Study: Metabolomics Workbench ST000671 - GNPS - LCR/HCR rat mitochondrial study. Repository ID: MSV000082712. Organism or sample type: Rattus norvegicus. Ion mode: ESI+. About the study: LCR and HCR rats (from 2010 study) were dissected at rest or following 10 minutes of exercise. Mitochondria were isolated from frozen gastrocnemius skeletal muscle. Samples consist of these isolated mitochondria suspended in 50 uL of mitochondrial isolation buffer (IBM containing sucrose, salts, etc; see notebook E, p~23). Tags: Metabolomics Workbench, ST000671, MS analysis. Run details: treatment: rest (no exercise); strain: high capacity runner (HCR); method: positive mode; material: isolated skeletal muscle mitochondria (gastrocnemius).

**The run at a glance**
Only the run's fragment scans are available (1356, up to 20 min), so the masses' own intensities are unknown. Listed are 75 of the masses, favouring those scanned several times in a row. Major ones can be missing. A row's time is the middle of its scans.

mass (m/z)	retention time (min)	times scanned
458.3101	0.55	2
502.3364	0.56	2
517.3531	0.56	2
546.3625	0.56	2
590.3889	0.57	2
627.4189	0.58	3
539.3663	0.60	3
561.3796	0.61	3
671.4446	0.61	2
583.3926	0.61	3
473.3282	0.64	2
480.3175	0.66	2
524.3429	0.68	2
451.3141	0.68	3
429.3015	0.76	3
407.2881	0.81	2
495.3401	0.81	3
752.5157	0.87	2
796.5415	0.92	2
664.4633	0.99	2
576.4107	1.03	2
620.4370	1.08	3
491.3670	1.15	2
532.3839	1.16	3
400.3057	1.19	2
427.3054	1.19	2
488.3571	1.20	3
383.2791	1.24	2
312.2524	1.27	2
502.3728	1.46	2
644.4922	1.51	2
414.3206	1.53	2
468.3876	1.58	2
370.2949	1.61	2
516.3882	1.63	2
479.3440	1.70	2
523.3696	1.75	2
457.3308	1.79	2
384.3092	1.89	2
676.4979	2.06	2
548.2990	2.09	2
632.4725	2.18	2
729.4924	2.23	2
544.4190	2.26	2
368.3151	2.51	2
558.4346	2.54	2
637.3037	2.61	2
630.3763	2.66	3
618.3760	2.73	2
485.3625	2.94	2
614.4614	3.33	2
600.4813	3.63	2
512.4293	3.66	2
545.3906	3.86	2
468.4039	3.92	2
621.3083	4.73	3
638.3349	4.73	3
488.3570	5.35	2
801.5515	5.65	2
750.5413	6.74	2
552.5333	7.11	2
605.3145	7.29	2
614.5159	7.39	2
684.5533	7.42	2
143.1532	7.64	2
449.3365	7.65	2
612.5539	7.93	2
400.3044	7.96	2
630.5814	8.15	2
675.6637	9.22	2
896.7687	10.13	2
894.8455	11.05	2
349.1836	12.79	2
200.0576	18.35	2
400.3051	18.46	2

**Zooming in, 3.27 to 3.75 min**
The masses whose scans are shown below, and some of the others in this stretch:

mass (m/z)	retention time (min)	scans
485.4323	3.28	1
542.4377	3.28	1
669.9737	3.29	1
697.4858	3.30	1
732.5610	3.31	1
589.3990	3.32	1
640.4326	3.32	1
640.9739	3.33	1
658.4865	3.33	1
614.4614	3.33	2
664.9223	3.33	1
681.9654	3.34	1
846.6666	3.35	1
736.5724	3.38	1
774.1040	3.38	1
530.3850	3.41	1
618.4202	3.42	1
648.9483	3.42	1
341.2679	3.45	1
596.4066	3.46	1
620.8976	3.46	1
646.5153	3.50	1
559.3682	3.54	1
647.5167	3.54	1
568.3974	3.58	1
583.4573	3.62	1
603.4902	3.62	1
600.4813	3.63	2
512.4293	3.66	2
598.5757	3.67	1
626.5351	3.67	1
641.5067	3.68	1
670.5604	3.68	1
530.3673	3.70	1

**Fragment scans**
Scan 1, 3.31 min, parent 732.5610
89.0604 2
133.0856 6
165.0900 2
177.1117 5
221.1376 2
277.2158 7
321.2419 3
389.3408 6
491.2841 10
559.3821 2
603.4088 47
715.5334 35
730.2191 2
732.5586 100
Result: Tentative composition C40H78NO10+. Estimated probability 0.80.
Peak formulas, by exact mass: 732.5586 C40H78NO10+ precursor; 715.5334 C40H75O10+ loss of NH3; 603.4088 C32H59O10+ loss of C8H19N; 559.3821 C30H55O9+ loss of C10H23NO; 491.2841 C24H43O10+; 389.3408 C26H45O2+; 321.2419 C20H33O3+; 277.2158 C18H29O2+; 165.0900 C10H13O2+

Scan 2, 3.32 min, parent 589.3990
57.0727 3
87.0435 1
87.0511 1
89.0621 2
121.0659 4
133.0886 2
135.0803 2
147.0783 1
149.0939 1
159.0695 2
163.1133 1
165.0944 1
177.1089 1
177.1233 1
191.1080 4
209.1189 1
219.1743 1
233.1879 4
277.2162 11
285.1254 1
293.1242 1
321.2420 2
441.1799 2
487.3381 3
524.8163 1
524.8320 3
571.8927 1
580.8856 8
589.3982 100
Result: By mass alone: 135.0803 C9H11O+, 87.0435 C4H7O2+.

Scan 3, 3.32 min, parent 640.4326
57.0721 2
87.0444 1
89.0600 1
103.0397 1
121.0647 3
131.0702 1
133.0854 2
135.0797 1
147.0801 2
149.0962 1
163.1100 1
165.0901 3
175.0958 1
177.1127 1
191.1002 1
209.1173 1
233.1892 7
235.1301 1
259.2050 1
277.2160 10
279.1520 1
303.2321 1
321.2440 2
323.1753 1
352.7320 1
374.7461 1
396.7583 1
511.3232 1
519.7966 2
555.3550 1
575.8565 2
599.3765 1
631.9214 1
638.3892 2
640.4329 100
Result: By mass alone: 149.0962 C10H13O+, 131.0702 C6H11O3+, 121.0647 C8H9O+, 89.0600 C4H9O2+, 87.0444 C4H7O2+.

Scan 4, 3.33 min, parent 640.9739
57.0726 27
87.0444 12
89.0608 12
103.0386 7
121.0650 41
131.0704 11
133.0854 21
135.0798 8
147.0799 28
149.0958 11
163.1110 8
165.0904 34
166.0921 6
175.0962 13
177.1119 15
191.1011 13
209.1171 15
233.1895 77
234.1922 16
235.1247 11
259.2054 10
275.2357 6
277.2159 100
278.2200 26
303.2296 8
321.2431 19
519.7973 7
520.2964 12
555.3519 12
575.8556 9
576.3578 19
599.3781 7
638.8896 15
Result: By mass alone: 149.0958 C10H13O+, 131.0704 C6H11O3+, 121.0650 C8H9O+, 103.0386 C4H7O3+, 87.0444 C4H7O2+.

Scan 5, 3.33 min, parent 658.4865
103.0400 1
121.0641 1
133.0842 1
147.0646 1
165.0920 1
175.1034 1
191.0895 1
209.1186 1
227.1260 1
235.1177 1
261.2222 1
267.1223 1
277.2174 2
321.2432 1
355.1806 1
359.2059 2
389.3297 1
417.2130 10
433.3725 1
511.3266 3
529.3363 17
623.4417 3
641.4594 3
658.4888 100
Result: Likely formula C36H64O9 ([M+NH4]+, ion C36H68NO9+). Estimated probability 0.73.
Peak formulas, by exact mass: 658.4888 C36H68NO9+ precursor; 641.4594 C36H65O9+ loss of NH3; 529.3363 C28H49O9+ loss of C8H19N; 417.2130 C20H33O9+; 359.2059 C18H31O7+; 321.2432 C20H33O3+; 267.1223 C14H19O5+; 235.1177 C10H19O6+; 227.1260 C12H19O4+; 147.0646 C6H11O4+; 121.0641 C8H9O+

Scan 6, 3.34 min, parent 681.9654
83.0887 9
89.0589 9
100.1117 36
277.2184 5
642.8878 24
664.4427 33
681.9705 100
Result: By mass alone: 100.1117 C6H14N+, 89.0589 C4H9O2+. Possible markers: 89.0589 (polyethylene glycol unit).

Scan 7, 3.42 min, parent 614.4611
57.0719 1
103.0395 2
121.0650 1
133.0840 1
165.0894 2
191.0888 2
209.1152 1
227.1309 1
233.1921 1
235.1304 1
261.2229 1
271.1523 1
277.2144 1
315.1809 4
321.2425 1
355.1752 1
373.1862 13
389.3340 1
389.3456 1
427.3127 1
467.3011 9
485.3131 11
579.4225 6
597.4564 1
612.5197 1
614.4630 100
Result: Neutral losses: H2O + NH3 to 579.4225. By mass alone: 121.0650 C8H9O+, 103.0395 C4H7O3+.

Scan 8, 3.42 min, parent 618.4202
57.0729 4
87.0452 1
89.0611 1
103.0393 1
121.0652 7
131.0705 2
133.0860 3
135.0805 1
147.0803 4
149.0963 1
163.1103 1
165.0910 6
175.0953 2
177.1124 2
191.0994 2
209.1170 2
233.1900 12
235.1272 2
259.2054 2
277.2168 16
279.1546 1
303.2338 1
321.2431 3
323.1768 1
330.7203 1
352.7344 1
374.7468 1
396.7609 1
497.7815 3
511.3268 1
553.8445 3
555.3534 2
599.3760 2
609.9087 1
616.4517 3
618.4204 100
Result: Likely formula C32H56O10 ([M+NH4]+, ion C32H60NO10+). Estimated probability 0.88.
Peak formulas, by exact mass: 618.4204 C32H60NO10+ precursor; 555.3534 C30H51O9+; 321.2431 C20H33O3+; 277.2168 C18H29O2+; 259.2054 C18H27O+; 233.1900 C16H25O+; 209.1170 C12H17O3+; 177.1124 C8H17O4+; 175.0953 C8H15O4+; 165.0910 C10H13O2+; 149.0963 C10H13O+; 147.0803 C10H11O+; 135.0805 C9H11O+; 133.0860 C6H13O3+; 131.0705 C6H11O3+; 121.0652 C8H9O+; 103.0393 C4H7O3+
Chance of each structure for C32H56O10 [M+NH4]+: CCCCCCCCc1ccc(OCCOCCOCCOCCOCCOCCOCCOCCC(=O)OC)cc1 0.30; COC(=O)CCOCCOCCOCCOCCOCCOCCOCCOc1ccc(C(C)(C)CC(C)(C)C)cc1 (in silico) 0.06; CCCCCCCCc1ccc(OCCOCCOCCOCCOCCOCCOCCOCCOC(C)=O)cc1 0.06; other 0.58

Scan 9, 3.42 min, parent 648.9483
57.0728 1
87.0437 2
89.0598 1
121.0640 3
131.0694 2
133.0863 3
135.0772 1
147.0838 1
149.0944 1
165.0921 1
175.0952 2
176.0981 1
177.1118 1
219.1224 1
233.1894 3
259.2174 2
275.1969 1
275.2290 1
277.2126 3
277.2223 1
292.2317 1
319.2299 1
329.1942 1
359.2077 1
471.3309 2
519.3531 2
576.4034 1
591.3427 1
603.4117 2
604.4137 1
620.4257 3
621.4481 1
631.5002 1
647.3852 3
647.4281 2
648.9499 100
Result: By mass alone: 133.0863 C6H13O3+, 89.0598 C4H9O2+, 87.0437 C4H7O2+. Possible markers: 133.0863 (polyethylene glycol unit), 89.0598 (polyethylene glycol unit).

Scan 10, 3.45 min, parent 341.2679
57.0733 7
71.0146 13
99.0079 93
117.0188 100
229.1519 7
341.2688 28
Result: [M+H]+ of C20H36O4, probably Bis(2-ethylhexyl), CCCCC(CC)COC(=O)C=CC(=O)OCC(CC)CCCC. Estimated probability 0.79.
Peak formulas, by exact mass: 341.2688 C20H37O4+ precursor; 117.0188 C4H5O4+; 99.0079 C4H3O3+
Chance of each structure for C20H36O4 [M+H]+: Bis(2-ethylhexyl), CCCCC(CC)COC(=O)C=CC(=O)OCC(CC)CCCC 0.79; other 0.21

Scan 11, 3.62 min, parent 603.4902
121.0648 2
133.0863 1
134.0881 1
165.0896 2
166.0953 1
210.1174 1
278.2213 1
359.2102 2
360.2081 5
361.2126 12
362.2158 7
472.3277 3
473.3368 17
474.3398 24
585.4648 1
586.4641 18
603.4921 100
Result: Neutral losses: NH3 to 586.4641. By mass alone: 133.0863 C6H13O3+, 121.0648 C8H9O+.

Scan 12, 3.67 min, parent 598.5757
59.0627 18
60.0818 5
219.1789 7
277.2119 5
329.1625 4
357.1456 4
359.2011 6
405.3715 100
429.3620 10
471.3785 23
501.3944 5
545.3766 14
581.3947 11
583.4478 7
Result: Tentative composition C37H76NO4+.

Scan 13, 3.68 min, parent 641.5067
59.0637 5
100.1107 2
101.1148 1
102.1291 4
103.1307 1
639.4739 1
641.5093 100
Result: Tentative composition C36H69N2O7+. Another ion of the same compound would help confirm this.

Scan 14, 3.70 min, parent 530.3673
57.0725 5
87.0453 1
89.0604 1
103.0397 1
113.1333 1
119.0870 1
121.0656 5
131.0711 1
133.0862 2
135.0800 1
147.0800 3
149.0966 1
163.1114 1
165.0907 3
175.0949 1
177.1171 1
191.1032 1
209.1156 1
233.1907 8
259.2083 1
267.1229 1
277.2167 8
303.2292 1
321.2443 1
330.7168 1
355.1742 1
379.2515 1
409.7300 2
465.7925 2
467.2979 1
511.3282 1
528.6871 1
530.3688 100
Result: Tentative composition C28H52NO8+. The call may need more than this one scan. Estimated probability 0.57.
Peak formulas, by exact mass: 530.3688 C28H52NO8+ precursor; 467.2979 C26H43O7+; 277.2167 C18H29O2+; 267.1229 C14H19O5+; 233.1907 C16H25O+; 209.1156 C12H17O3+; 165.0907 C10H13O2+; 163.1114 C11H15O+; 149.0966 C10H13O+; 147.0800 C10H11O+; 135.0800 C9H11O+; 103.0397 C4H7O3+

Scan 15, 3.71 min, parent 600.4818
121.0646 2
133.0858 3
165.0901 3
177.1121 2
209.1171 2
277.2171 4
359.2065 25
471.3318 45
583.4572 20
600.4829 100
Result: Likely formula C34H62O7 ([M+NH4]+, ion C34H66NO7+). Estimated probability 0.99.
Peak formulas, by exact mass: 600.4829 C34H66NO7+ precursor; 583.4572 C34H63O7+ loss of NH3; 471.3318 C26H47O7+ loss of C8H19N; 359.2065 C18H31O7+; 209.1171 C12H17O3+; 165.0901 C10H13O2+; 121.0646 C8H9O+
Chance of each structure for C34H62O7 [M+NH4]+: CCCCCCCCOCCOCCOCCOCCOCCOCCOc1ccc(C(C)(C)CC(C)(C)C)cc1 (in silico) 0.10; CC(C)(C)CC(C)(C)c1ccc(OCCOCCOCCOCCOCCOCCO)c(C(C)(C)CC(C)(C)C)c1 (in silico) 0.09; other 0.81

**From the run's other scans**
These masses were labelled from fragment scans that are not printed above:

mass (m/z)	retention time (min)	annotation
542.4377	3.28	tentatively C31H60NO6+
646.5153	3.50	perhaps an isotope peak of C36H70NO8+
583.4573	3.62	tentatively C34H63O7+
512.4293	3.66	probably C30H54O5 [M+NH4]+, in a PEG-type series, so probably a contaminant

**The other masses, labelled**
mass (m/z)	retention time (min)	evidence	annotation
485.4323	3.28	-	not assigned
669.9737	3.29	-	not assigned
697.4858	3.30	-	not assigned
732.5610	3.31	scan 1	tentatively C40H78NO10+, in a PEG-type series, so probably a contaminant
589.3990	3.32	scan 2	not assigned
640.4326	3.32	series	probably a PEG-type polymer or detergent, one of a series with steps of C2H4O
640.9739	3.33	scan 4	not assigned
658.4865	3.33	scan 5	probably C36H64O9 [M+NH4]+
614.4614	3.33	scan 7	not assigned
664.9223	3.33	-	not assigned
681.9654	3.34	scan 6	not assigned
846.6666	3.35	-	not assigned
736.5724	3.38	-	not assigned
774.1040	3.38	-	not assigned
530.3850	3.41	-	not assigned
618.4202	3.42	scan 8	probably C32H56O10 [M+NH4]+, in a PEG-type series, so probably a contaminant
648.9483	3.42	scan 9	not assigned
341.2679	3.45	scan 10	likely Bis(2-ethylhexyl), C20H36O4 [M+H]+, usually a lab contaminant
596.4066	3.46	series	probably a PEG-type polymer or detergent, one of a series with steps of C2H4O
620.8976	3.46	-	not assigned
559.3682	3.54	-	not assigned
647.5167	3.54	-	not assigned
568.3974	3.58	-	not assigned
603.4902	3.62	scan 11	not assigned
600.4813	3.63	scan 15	probably C34H62O7 [M+NH4]+, in a PEG-type series, so probably a contaminant
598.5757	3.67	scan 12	tentatively C37H76NO4+
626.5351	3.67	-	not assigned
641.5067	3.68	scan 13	tentatively C36H69N2O7+
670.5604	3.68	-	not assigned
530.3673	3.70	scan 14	tentatively C28H52NO8+, in a PEG-type series, so probably a contaminant